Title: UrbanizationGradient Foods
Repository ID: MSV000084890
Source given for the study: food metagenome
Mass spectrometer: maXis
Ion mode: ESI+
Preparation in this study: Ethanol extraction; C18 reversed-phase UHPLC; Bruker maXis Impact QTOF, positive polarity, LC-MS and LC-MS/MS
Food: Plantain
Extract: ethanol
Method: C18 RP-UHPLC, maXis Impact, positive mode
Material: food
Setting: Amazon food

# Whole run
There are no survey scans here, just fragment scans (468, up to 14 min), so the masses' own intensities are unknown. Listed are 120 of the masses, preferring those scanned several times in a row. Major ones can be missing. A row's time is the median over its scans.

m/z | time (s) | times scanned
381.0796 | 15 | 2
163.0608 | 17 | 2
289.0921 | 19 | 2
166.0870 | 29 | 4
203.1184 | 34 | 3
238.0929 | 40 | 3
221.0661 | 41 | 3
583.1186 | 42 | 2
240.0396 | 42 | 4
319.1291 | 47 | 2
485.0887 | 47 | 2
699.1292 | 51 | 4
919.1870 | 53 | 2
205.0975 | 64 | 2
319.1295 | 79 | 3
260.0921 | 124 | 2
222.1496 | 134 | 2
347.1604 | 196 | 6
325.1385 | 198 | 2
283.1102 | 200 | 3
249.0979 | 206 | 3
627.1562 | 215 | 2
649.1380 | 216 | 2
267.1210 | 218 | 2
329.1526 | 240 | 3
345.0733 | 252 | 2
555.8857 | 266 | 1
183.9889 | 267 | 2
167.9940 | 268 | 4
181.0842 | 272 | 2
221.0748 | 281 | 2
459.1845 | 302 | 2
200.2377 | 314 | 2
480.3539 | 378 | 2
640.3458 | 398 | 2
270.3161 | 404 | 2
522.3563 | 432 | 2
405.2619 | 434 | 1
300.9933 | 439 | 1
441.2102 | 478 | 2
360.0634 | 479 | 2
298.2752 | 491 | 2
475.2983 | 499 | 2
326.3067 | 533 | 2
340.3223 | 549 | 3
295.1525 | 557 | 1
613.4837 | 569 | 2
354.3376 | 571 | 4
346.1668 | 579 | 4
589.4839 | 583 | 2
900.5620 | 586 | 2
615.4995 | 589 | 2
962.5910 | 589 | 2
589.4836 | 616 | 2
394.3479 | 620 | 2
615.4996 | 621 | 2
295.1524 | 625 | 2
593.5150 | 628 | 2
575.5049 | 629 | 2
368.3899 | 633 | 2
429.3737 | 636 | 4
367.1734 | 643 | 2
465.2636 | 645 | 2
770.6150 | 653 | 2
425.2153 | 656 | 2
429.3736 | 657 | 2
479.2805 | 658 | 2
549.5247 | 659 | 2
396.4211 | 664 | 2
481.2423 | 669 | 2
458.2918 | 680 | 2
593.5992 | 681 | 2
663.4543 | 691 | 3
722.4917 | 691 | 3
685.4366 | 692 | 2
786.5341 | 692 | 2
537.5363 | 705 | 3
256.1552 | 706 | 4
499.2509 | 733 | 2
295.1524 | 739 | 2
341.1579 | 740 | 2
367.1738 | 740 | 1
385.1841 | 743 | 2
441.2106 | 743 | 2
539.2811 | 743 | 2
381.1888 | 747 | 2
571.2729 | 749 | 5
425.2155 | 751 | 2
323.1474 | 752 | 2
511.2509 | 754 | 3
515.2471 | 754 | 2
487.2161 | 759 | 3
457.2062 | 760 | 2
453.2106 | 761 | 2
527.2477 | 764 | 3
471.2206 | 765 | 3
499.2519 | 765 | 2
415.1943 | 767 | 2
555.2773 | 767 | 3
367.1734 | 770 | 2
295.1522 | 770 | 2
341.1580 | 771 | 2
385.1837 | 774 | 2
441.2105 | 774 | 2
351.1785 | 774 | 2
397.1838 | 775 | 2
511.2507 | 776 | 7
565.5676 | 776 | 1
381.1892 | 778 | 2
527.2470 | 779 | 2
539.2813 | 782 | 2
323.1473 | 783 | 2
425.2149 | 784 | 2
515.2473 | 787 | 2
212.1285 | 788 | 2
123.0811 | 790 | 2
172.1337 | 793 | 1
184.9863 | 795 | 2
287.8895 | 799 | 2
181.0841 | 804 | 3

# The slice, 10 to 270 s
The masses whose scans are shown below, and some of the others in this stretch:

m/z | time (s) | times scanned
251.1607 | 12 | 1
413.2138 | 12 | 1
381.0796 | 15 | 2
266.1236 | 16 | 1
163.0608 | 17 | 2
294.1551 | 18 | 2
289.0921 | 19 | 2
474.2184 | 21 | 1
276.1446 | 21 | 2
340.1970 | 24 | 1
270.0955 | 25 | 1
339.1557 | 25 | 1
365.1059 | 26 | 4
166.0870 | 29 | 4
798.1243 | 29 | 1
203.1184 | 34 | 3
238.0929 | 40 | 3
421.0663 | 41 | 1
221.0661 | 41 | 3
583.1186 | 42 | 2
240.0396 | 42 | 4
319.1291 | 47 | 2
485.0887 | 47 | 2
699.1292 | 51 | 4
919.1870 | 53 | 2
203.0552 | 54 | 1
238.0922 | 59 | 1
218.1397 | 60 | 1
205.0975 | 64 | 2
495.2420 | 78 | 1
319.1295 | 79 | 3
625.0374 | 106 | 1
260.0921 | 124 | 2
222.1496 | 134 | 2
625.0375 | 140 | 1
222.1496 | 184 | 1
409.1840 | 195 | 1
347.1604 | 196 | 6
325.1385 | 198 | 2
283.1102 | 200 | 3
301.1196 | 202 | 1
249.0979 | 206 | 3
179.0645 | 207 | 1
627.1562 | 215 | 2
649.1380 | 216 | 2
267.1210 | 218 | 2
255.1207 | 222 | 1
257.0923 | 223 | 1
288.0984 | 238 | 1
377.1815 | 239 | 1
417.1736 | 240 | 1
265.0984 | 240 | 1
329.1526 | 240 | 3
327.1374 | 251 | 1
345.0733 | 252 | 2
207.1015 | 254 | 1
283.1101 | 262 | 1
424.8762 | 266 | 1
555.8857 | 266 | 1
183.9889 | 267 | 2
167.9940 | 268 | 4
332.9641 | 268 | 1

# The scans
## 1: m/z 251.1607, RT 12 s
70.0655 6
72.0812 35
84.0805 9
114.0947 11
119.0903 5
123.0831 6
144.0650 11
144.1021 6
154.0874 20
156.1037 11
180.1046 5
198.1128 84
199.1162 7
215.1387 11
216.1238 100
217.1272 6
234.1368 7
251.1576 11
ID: Likely formula C10H22N2O5 ([M+H]+, ion C10H23N2O5+). Confidence 0.98. Class: Organooxygen compounds.
Ranked candidates for C10H22N2O5 [M+H]+: NCCCCNCC(=O)C(O)C(O)C(O)CO (in silico) 0.10; NCCCCNCC1(O)OCC(O)C(O)C1O (in silico) 0.06; NCCCCNC(C=O)C(O)C(O)C(O)CO (in silico) 0.04; none of these 0.80

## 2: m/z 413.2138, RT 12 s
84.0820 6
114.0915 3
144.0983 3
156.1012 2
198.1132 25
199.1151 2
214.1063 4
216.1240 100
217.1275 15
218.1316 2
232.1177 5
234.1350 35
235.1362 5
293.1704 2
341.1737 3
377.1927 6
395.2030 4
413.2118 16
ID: Likely formula C16H32N2O10 ([M+H]+, ion C16H33N2O10+). Confidence 0.95. Class: Organooxygen compounds.
Ranked candidates for C16H32N2O10 [M+H]+: O=C(CNCCCCNCC(=O)C(O)C(O)C(O)CO)C(O)C(O)C(O)CO (in silico) 0.06; OC1COC(O)(CNCCCCNCC2(O)OCC(O)C(O)C2O)C(O)C1O (in silico) 0.05; none of these 0.89

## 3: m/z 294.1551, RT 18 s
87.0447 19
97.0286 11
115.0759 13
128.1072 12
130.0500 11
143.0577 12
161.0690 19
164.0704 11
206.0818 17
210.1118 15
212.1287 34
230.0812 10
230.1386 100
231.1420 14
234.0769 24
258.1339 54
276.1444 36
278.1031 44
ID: Likely formula C12H23NO7 ([M+H]+, ion C12H24NO7+). Confidence 0.99.
Ranked candidates for C12H23NO7 [M+H]+: CC(C)CC(NC(C=O)C(O)C(O)C(O)CO)C(=O)O 0.36; CC(C)(C)C(N)C(=O)OCC(=O)C(O)C(O)C(O)CO 0.08; none of these 0.56

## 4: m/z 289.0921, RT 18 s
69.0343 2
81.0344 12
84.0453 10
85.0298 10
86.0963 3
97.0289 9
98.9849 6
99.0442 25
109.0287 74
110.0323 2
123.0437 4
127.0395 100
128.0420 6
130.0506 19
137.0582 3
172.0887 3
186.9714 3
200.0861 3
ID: Ion formula C12H17O8+; adduct and structure open. Confidence 1.00.

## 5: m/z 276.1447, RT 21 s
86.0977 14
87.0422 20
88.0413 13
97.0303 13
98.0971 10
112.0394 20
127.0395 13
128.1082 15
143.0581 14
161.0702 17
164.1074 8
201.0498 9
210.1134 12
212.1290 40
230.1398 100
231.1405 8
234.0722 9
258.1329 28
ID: Appears at about the same time as scan 3, and together they fit one molecule, C12H23NO7, as [M+H]+ there and [M+H-H2O]+ here. So this ion is probably C12H22NO6+.
Ranked candidates for C12H23NO7 [M+H-H2O]+: CC(C)CC(NCC(=O)C(O)C(O)C(O)CO)C(=O)O 0.17; CC(C)CC(NC(C=O)C(O)C(O)C(O)CO)C(=O)O 0.16; none of these 0.67

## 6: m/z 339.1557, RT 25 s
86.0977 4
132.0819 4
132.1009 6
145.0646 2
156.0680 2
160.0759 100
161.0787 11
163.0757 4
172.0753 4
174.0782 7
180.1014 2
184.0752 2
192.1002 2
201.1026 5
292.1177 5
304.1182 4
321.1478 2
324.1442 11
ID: Peaks explained: 201.1026 C12H13N2O+, 163.0757 C10H11O2+, 160.0759 C10H10NO+, 86.0977 C5H12N+. Likely formula C16H22N2O6 ([M+H]+, ion C16H23N2O6+). Confidence 0.95.
Ranked candidates for C16H22N2O6 [M+H]+: Oc1ccc2[nH]cc(CCNCC3(O)OCC(O)C(O)C3O)c2c1 0.11; OCC1OC(O)C(NCCc2c[nH]c3ccc(O)cc23)C(O)C1O (in silico) 0.04; OCC1OC(NCCc2c[nH]c3ccc(O)cc23)C(O)C(O)C1O (in silico) 0.04; none of these 0.81

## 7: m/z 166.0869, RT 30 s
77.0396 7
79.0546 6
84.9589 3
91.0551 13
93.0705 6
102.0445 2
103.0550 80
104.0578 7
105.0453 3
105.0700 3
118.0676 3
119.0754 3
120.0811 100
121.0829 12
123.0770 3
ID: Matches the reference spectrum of Phenylalanine. Formula C9H11NO2, ion [M+H]+, structure NC(Cc1ccccc1)C(=O)O. Belongs to Carboxylic acids and derivatives.

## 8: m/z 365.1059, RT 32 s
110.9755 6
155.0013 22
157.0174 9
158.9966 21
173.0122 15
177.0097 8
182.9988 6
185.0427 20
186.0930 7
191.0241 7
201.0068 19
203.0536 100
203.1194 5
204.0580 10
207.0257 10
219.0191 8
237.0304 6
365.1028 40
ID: Assigned product ions: 203.0536 C6H12NaO6+, 185.0427 C6H10NaO5+. Ion formula C12H22NaO11+; adduct and structure open. Confidence 1.00. Class: Organooxygen compounds.

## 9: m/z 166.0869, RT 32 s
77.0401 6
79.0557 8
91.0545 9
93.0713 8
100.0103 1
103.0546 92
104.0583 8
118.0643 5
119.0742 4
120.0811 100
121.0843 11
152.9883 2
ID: Losses: CH2O2 (formic acid (or H2O + CO)) to 120.0811, C2H5NO2 (glycine) to 91.0545. Diagnostic: 120.0811 phenylalanine immonium, 91.0545 benzyl/tropylium. [M+H]+, C9H11NO2, NC(Cc1ccccc1)C(=O)O, Phenylalanine [level 2]. (Organic acids and derivatives > Carboxylic acids and derivatives)

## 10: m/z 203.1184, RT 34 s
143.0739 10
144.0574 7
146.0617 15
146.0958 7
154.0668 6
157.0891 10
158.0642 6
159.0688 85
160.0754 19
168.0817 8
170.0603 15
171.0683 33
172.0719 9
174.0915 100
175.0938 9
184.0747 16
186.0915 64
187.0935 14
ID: Likely formula C12H14N2O ([M+H]+, ion C12H15N2O+). Confidence 0.99.
Ranked candidates for C12H14N2O [M+H]+: 1-methyl-2,3,4,9-tetrahydro-1H-pyrido[3,4-b]indol-6-ol, CC1NCCc2c1[nH]c1ccc(O)cc21 0.24; Tetrahydroharmol, CC1NCCc2c1[nH]c1cc(O)ccc21 0.13; 1,2,3,4,5,6-hexahydroazepino[4,5-b]indol-10-ol, Oc1cccc2[nH]c3c(c12)CCNCC3 0.03; none of these 0.60

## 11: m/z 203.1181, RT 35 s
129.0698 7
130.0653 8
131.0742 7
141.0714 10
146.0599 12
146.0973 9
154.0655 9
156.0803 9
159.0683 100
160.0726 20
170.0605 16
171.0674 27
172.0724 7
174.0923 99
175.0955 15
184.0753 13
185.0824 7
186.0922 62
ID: Peaks explained: 186.0922 C12H12NO+, 174.0923 C11H12NO+, 146.0599 C9H8NO+, 141.0714 C11H9+. Likely formula C12H14N2O ([M+H]+, ion C12H15N2O+). Confidence 0.99.
Ranked candidates for C12H14N2O [M+H]+: 1-methyl-2,3,4,9-tetrahydro-1H-pyrido[3,4-b]indol-6-ol, CC1NCCc2c1[nH]c1ccc(O)cc21 0.24; Tetrahydroharmol, CC1NCCc2c1[nH]c1cc(O)ccc21 0.13; 1,2,3,4,5,6-hexahydroazepino[4,5-b]indol-10-ol, Oc1cccc2[nH]c3c(c12)CCNCC3 0.03; none of these 0.60

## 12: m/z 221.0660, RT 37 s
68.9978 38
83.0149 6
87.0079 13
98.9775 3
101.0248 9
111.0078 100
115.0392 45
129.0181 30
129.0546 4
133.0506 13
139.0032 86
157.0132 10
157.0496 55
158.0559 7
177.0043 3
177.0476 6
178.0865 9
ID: Fragment formulas: 157.0496 C7H9O4+, 129.0181 C5H5O4+, 115.0392 C5H7O3+, 111.0078 C5H3O3+, 87.0079 C3H3O3+, 68.9978 C3HO2+. Likely formula C8H12O7 ([M+H]+, ion C8H13O7+). Confidence 0.98. Class: Carboxylic acids and derivatives.
Ranked candidates for C8H12O7 [M+H]+: 2-(2-ethoxy-2-oxoethyl)-2-hydroxybutanedioic acid, CCOC(=O)CC(O)(CC(=O)O)C(=O)O 0.40; Citronensauredimethylester, COC(=O)CC(O)(CC(=O)OC)C(=O)O 0.04; 3-ethoxycarbonyl-3-hydroxypentanedioic acid, CCOC(=O)C(O)(CC(=O)O)CC(=O)O 0.03; none of these 0.53

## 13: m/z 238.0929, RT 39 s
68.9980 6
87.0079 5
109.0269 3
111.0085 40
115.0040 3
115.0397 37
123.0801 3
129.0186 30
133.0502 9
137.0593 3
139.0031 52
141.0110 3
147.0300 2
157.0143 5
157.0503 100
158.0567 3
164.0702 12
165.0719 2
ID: Appears at about the same time as scan 12, and together they fit one molecule, C8H12O7, as [M+H]+ there and [M+NH4]+ here. The ion is then C8H16NO7+.
Ranked candidates for C8H12O7 [M+NH4]+: 2-(2-ethoxy-2-oxoethyl)-2-hydroxybutanedioic acid, CCOC(=O)CC(O)(CC(=O)O)C(=O)O 0.24; 3-ethoxycarbonyl-3-hydroxypentanedioic acid, CCOC(=O)C(O)(CC(=O)O)CC(=O)O 0.06; none of these 0.70

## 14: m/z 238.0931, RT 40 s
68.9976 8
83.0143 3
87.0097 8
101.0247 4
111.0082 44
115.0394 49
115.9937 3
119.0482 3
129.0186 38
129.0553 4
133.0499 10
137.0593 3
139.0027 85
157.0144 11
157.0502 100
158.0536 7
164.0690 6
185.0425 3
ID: Elutes with scan 12, and the two masses fit one molecule, C8H12O7, as [M+H]+ there and [M+NH4]+ here. That would make the ion C8H16NO7+.
Ranked candidates for C8H12O7 [M+NH4]+: 2-(2-ethoxy-2-oxoethyl)-2-hydroxybutanedioic acid, CCOC(=O)CC(O)(CC(=O)O)C(=O)O 0.24; 3-ethoxycarbonyl-3-hydroxypentanedioic acid, CCOC(=O)C(O)(CC(=O)O)CC(=O)O 0.06; none of these 0.70

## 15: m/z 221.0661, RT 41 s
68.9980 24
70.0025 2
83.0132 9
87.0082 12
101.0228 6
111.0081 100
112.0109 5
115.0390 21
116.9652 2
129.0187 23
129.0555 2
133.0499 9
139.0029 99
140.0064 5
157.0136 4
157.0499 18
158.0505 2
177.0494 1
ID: Assigned ions: 129.0187 C5H5O4+, 111.0081 C5H3O3+, 68.9980 C3HO2+. Likely formula C8H12O7 ([M+H]+, ion C8H13O7+). Confidence 1.00. Class: Carboxylic acids and derivatives.
Ranked candidates for C8H12O7 [M+H]+: 2-(2-ethoxy-2-oxoethyl)-2-hydroxybutanedioic acid, CCOC(=O)CC(O)(CC(=O)O)C(=O)O 0.40; Citronensauredimethylester, COC(=O)CC(O)(CC(=O)OC)C(=O)O 0.04; 3-ethoxycarbonyl-3-hydroxypentanedioic acid, CCOC(=O)C(O)(CC(=O)O)CC(=O)O 0.03; none of these 0.53

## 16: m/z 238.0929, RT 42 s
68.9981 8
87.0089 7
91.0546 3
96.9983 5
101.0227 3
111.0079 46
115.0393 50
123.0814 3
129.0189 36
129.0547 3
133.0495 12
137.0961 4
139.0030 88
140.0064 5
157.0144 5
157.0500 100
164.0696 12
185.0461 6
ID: Comes out with scan 12, and together they fit one molecule, C8H12O7, as [M+H]+ there and [M+NH4]+ here. The ion is then C8H16NO7+.
Ranked candidates for C8H12O7 [M+NH4]+: 2-(2-ethoxy-2-oxoethyl)-2-hydroxybutanedioic acid, CCOC(=O)CC(O)(CC(=O)O)C(=O)O 0.24; 3-ethoxycarbonyl-3-hydroxypentanedioic acid, CCOC(=O)C(O)(CC(=O)O)CC(=O)O 0.06; none of these 0.70

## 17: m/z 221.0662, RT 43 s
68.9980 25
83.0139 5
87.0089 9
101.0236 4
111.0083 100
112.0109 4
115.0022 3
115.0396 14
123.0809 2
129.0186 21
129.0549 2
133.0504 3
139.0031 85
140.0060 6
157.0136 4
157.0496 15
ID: Peaks explained: 157.0496 C7H9O4+, 129.0186 C5H5O4+, 111.0083 C5H3O3+, 68.9980 C3HO2+. Likely formula C8H12O7 ([M+H]+, ion C8H13O7+). Confidence 1.00. Class: Carboxylic acids and derivatives.
Ranked candidates for C8H12O7 [M+H]+: 2-(2-ethoxy-2-oxoethyl)-2-hydroxybutanedioic acid, CCOC(=O)CC(O)(CC(=O)O)C(=O)O 0.40; Citronensauredimethylester, COC(=O)CC(O)(CC(=O)OC)C(=O)O 0.04; 3-ethoxycarbonyl-3-hydroxypentanedioic acid, CCOC(=O)C(O)(CC(=O)O)CC(=O)O 0.03; none of these 0.53

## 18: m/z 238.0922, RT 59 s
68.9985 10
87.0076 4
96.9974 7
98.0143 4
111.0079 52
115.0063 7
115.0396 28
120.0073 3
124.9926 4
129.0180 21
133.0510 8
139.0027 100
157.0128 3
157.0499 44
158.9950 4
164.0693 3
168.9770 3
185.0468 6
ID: Fragment formulas: 157.0499 C7H9O4+, 133.0510 C5H9O4+, 129.0180 C5H5O4+, 115.0396 C5H7O3+, 111.0079 C5H3O3+. Likely formula C8H12O7 ([M+NH4]+, ion C8H16NO7+). Confidence 0.98. Class: Carboxylic acids and derivatives.
Ranked candidates for C8H12O7 [M+NH4]+: 2-(2-ethoxy-2-oxoethyl)-2-hydroxybutanedioic acid, CCOC(=O)CC(O)(CC(=O)O)C(=O)O 0.24; 3-ethoxycarbonyl-3-hydroxypentanedioic acid, CCOC(=O)C(O)(CC(=O)O)CC(=O)O 0.06; none of these 0.70

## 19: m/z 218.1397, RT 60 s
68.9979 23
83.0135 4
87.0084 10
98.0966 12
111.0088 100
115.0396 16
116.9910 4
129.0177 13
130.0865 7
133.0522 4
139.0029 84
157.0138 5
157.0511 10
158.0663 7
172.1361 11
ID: Peaks explained: 111.0088 C5H3O3+, 68.9979 C3HO2+. Ion formula C10H20NO4+; adduct and structure open. Confidence 0.99. Class: Carboxylic acids and derivatives.

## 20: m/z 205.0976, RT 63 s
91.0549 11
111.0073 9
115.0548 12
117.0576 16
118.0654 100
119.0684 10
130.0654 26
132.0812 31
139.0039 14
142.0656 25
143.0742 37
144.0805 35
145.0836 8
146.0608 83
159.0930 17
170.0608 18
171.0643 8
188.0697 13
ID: Level 2: Tryptophan | C11H12N2O2 | [M+H]+ | NC(Cc1c[nH]c2ccccc12)C(=O)O A positional isomer or stereoisomer could give the same spectrum. Compound class: Organoheterocyclic compounds > Indoles and derivatives.

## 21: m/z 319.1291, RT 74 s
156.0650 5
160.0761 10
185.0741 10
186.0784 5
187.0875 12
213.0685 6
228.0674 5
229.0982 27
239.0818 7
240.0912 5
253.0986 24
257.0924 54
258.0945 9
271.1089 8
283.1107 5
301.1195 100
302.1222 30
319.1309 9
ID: Likely formula C16H18N2O5 ([M+H]+, ion C16H19N2O5+). Confidence 0.84.

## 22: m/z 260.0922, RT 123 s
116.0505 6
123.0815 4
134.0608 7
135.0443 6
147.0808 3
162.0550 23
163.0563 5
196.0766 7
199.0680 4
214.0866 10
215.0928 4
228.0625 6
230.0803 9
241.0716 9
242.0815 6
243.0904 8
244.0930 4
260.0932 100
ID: Fragments: 242.0815 C14H12NO3+, 214.0866 C13H12NO2+, 196.0766 C13H10NO+, 162.0550 C9H8NO2+, 135.0443 C8H7O2+, 134.0608 C8H8NO+. Ion formula C14H14NO4+; adduct and structure open. Confidence 0.93.

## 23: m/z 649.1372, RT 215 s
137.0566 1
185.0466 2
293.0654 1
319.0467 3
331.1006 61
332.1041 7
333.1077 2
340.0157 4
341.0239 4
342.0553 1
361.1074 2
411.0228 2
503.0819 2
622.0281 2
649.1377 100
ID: Assigned product ions: 331.1006 C12H20NaO9+, 319.0467 C15H11O8+. [M+Na]+ of C27H30O17; probably myricetin-3-rutinoside, CC1OC(OCC2OC(Oc3c(-c4cc(O)c(O)c(O)c4)oc4cc(O)cc(O)c4c3=O)C(O)C(O)C2O)C(O)C(O)C1O or a near isomer. Confidence 0.85. Class: Flavonoids.
Ranked candidates for C27H30O17 [M+Na]+: myricetin-3-rutinoside, CC1OC(OCC2OC(Oc3c(-c4cc(O)c(O)c(O)c4)oc4cc(O)cc(O)c4c3=O)C(O)C(O)C2O)C(O)C(O)C1O 0.16; none of these 0.84

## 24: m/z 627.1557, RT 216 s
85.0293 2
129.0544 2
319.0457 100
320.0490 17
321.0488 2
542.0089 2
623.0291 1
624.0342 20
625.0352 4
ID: Appears at about the same time as scan 23, and together they fit one molecule, C27H30O17, as [M+Na]+ there and [M+H]+ here. So this ion is probably C27H31O17+.

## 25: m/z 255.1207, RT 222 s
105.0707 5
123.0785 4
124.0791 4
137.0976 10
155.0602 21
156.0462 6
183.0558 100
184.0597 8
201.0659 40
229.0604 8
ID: Ion formula probably C9H15N6O3+. Much of the strong signal is not assigned to this ion.

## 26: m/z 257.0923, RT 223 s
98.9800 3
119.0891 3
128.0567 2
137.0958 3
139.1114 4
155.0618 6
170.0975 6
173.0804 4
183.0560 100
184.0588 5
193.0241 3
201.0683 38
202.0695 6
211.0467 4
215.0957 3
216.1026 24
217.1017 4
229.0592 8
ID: Assigned product ions: 183.0560 C11H7N2O+, 155.0618 C10H7N2+. Likely formula C14H12N2O3 ([M+H]+, ion C14H13N2O3+). Confidence 0.92.

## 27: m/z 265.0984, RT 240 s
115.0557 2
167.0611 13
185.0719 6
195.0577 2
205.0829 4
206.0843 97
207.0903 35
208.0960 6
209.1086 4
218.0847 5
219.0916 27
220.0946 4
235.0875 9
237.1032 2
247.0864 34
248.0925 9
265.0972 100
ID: [M+H]+ of C16H12N2O2, probably Perlolyrine, OCc1ccc(-c2nccc3c2[nH]c2ccccc23)o1. Confidence 0.74.
Ranked candidates for C16H12N2O2 [M+H]+: Perlolyrine, OCc1ccc(-c2nccc3c2[nH]c2ccccc23)o1 0.74; none of these 0.26

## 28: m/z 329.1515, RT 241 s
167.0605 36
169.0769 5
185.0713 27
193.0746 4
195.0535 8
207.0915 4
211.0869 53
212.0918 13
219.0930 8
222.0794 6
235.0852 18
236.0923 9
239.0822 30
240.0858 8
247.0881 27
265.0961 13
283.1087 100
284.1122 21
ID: Likely formula C18H20N2O4 ([M+H]+, ion C18H21N2O4+). Confidence 0.99. Class: Harmala alkaloids.
Ranked candidates for C18H20N2O4 [M+H]+: CCOC(CC(=O)c1nccc2c1[nH]c1ccccc12)C(O)CO (in silico) 0.12; none of these 0.88

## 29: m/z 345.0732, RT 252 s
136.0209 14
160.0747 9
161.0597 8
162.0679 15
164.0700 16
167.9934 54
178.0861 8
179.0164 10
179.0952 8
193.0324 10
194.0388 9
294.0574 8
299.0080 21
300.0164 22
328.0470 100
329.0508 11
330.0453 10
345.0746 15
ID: Fragments: 328.0470 C17H14NO2S2+, 300.0164 C15H10NO2S2+, 193.0324 C10H9O2S+, 167.9934 C7H6NS2+. Likely formula C17H16N2O2S2 ([M+H]+, ion C17H17N2O2S2+). Confidence 0.95. Class: Benzothiazoles.

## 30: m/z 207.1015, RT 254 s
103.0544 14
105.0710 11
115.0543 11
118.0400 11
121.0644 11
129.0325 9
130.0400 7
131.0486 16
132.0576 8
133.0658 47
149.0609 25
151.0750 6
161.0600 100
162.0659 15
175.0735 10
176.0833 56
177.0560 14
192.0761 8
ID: Fragments: 177.0560 C10H9O3+, 161.0600 C10H9O2+, 149.0609 C9H9O2+, 133.0658 C9H9O+. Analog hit: 3,4,5-Trimethoxycinnamic acid | COc1cc(C=CC(=O)O)cc(OC)c1OC | [M+H-H2O]+ | delta -13.9793 | +H2 -O. Ion formula C12H15O3+. The link is tentative.

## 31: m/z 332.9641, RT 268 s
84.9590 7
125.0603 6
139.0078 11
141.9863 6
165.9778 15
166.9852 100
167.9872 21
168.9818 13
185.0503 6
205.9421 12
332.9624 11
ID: Reads as inorganic or metal-containing ion. Confidence 0.80.

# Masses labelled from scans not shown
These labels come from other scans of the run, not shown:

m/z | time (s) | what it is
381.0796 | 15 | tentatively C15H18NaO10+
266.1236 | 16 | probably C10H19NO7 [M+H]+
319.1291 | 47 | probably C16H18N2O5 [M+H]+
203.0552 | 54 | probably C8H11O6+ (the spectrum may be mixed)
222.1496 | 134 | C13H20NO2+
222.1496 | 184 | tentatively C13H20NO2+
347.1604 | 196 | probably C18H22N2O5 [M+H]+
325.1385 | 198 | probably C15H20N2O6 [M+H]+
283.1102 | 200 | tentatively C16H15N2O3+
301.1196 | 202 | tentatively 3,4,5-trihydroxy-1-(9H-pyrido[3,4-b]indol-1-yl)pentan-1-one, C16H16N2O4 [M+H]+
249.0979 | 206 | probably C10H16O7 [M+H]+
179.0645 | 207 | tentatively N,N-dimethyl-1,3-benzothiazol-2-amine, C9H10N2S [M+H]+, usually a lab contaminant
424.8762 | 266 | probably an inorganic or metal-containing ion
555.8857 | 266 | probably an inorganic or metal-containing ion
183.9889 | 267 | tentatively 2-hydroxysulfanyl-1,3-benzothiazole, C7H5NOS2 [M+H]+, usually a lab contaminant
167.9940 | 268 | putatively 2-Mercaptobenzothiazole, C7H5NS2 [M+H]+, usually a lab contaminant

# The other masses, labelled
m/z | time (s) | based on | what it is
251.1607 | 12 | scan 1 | probably C10H22N2O5 [M+H]+
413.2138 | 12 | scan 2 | probably C16H32N2O10 [M+H]+
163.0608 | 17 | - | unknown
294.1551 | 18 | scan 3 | probably C12H23NO7 [M+H]+
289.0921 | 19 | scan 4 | C12H17O8+
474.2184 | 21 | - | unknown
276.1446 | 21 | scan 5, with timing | probably [M+H-H2O]+ of the molecule that gives 294.1551 (C12H23NO7)
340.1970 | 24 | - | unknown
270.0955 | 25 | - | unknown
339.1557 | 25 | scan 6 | probably C16H22N2O6 [M+H]+
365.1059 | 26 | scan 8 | C12H22NaO11+
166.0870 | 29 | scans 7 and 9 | putatively Phenylalanine, C9H11NO2 [M+H]+
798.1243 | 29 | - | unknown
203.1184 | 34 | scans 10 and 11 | probably C12H14N2O [M+H]+
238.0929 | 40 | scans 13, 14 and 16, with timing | probably [M+NH4]+ of the molecule that gives 221.0661 (C8H12O7)
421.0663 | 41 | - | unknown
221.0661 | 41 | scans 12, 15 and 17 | probably C8H12O7 [M+H]+
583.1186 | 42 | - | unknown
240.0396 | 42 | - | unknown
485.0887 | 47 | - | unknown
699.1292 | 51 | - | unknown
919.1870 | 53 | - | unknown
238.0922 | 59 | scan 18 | probably C8H12O7 [M+NH4]+
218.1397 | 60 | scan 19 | C10H20NO4+
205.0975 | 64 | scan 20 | putatively Tryptophan, C11H12N2O2 [M+H]+
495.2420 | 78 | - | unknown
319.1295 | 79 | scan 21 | probably C16H18N2O5 [M+H]+
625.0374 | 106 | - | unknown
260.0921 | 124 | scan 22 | C14H14NO4+
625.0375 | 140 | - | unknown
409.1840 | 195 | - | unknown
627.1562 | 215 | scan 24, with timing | probably [M+H]+ of the molecule that gives 649.1380 (likely myricetin-3-rutinoside or an isomer)
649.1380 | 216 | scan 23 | likely myricetin-3-rutinoside or an isomer, C27H30O17 [M+Na]+
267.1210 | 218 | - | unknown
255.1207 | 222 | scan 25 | tentatively C9H15N6O3+ (the spectrum may be mixed)
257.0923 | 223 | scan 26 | probably C14H12N2O3 [M+H]+
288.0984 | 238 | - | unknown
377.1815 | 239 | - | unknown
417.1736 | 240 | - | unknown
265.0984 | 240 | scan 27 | likely Perlolyrine, C16H12N2O2 [M+H]+
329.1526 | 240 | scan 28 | probably C18H20N2O4 [M+H]+
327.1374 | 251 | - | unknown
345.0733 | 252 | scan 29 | probably C17H16N2O2S2 [M+H]+
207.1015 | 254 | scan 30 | C12H15O3+
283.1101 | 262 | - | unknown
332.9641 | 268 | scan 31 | probably an inorganic or metal-containing ion

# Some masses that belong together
- At 18 s, 2 masses probably come from one molecule, C12H23NO7: 294.1551 [M+H]+ and 276.1446 [M+H-H2O]+.
- At 41 s, 2 masses probably come from one molecule, C8H12O7: 221.0661 [M+H]+ and 238.0929 [M+NH4]+.
- At 216 s, 2 masses probably come from one molecule, likely myricetin-3-rutinoside or an isomer (C27H30O17): 649.1380 [M+Na]+ and 627.1562 [M+H]+.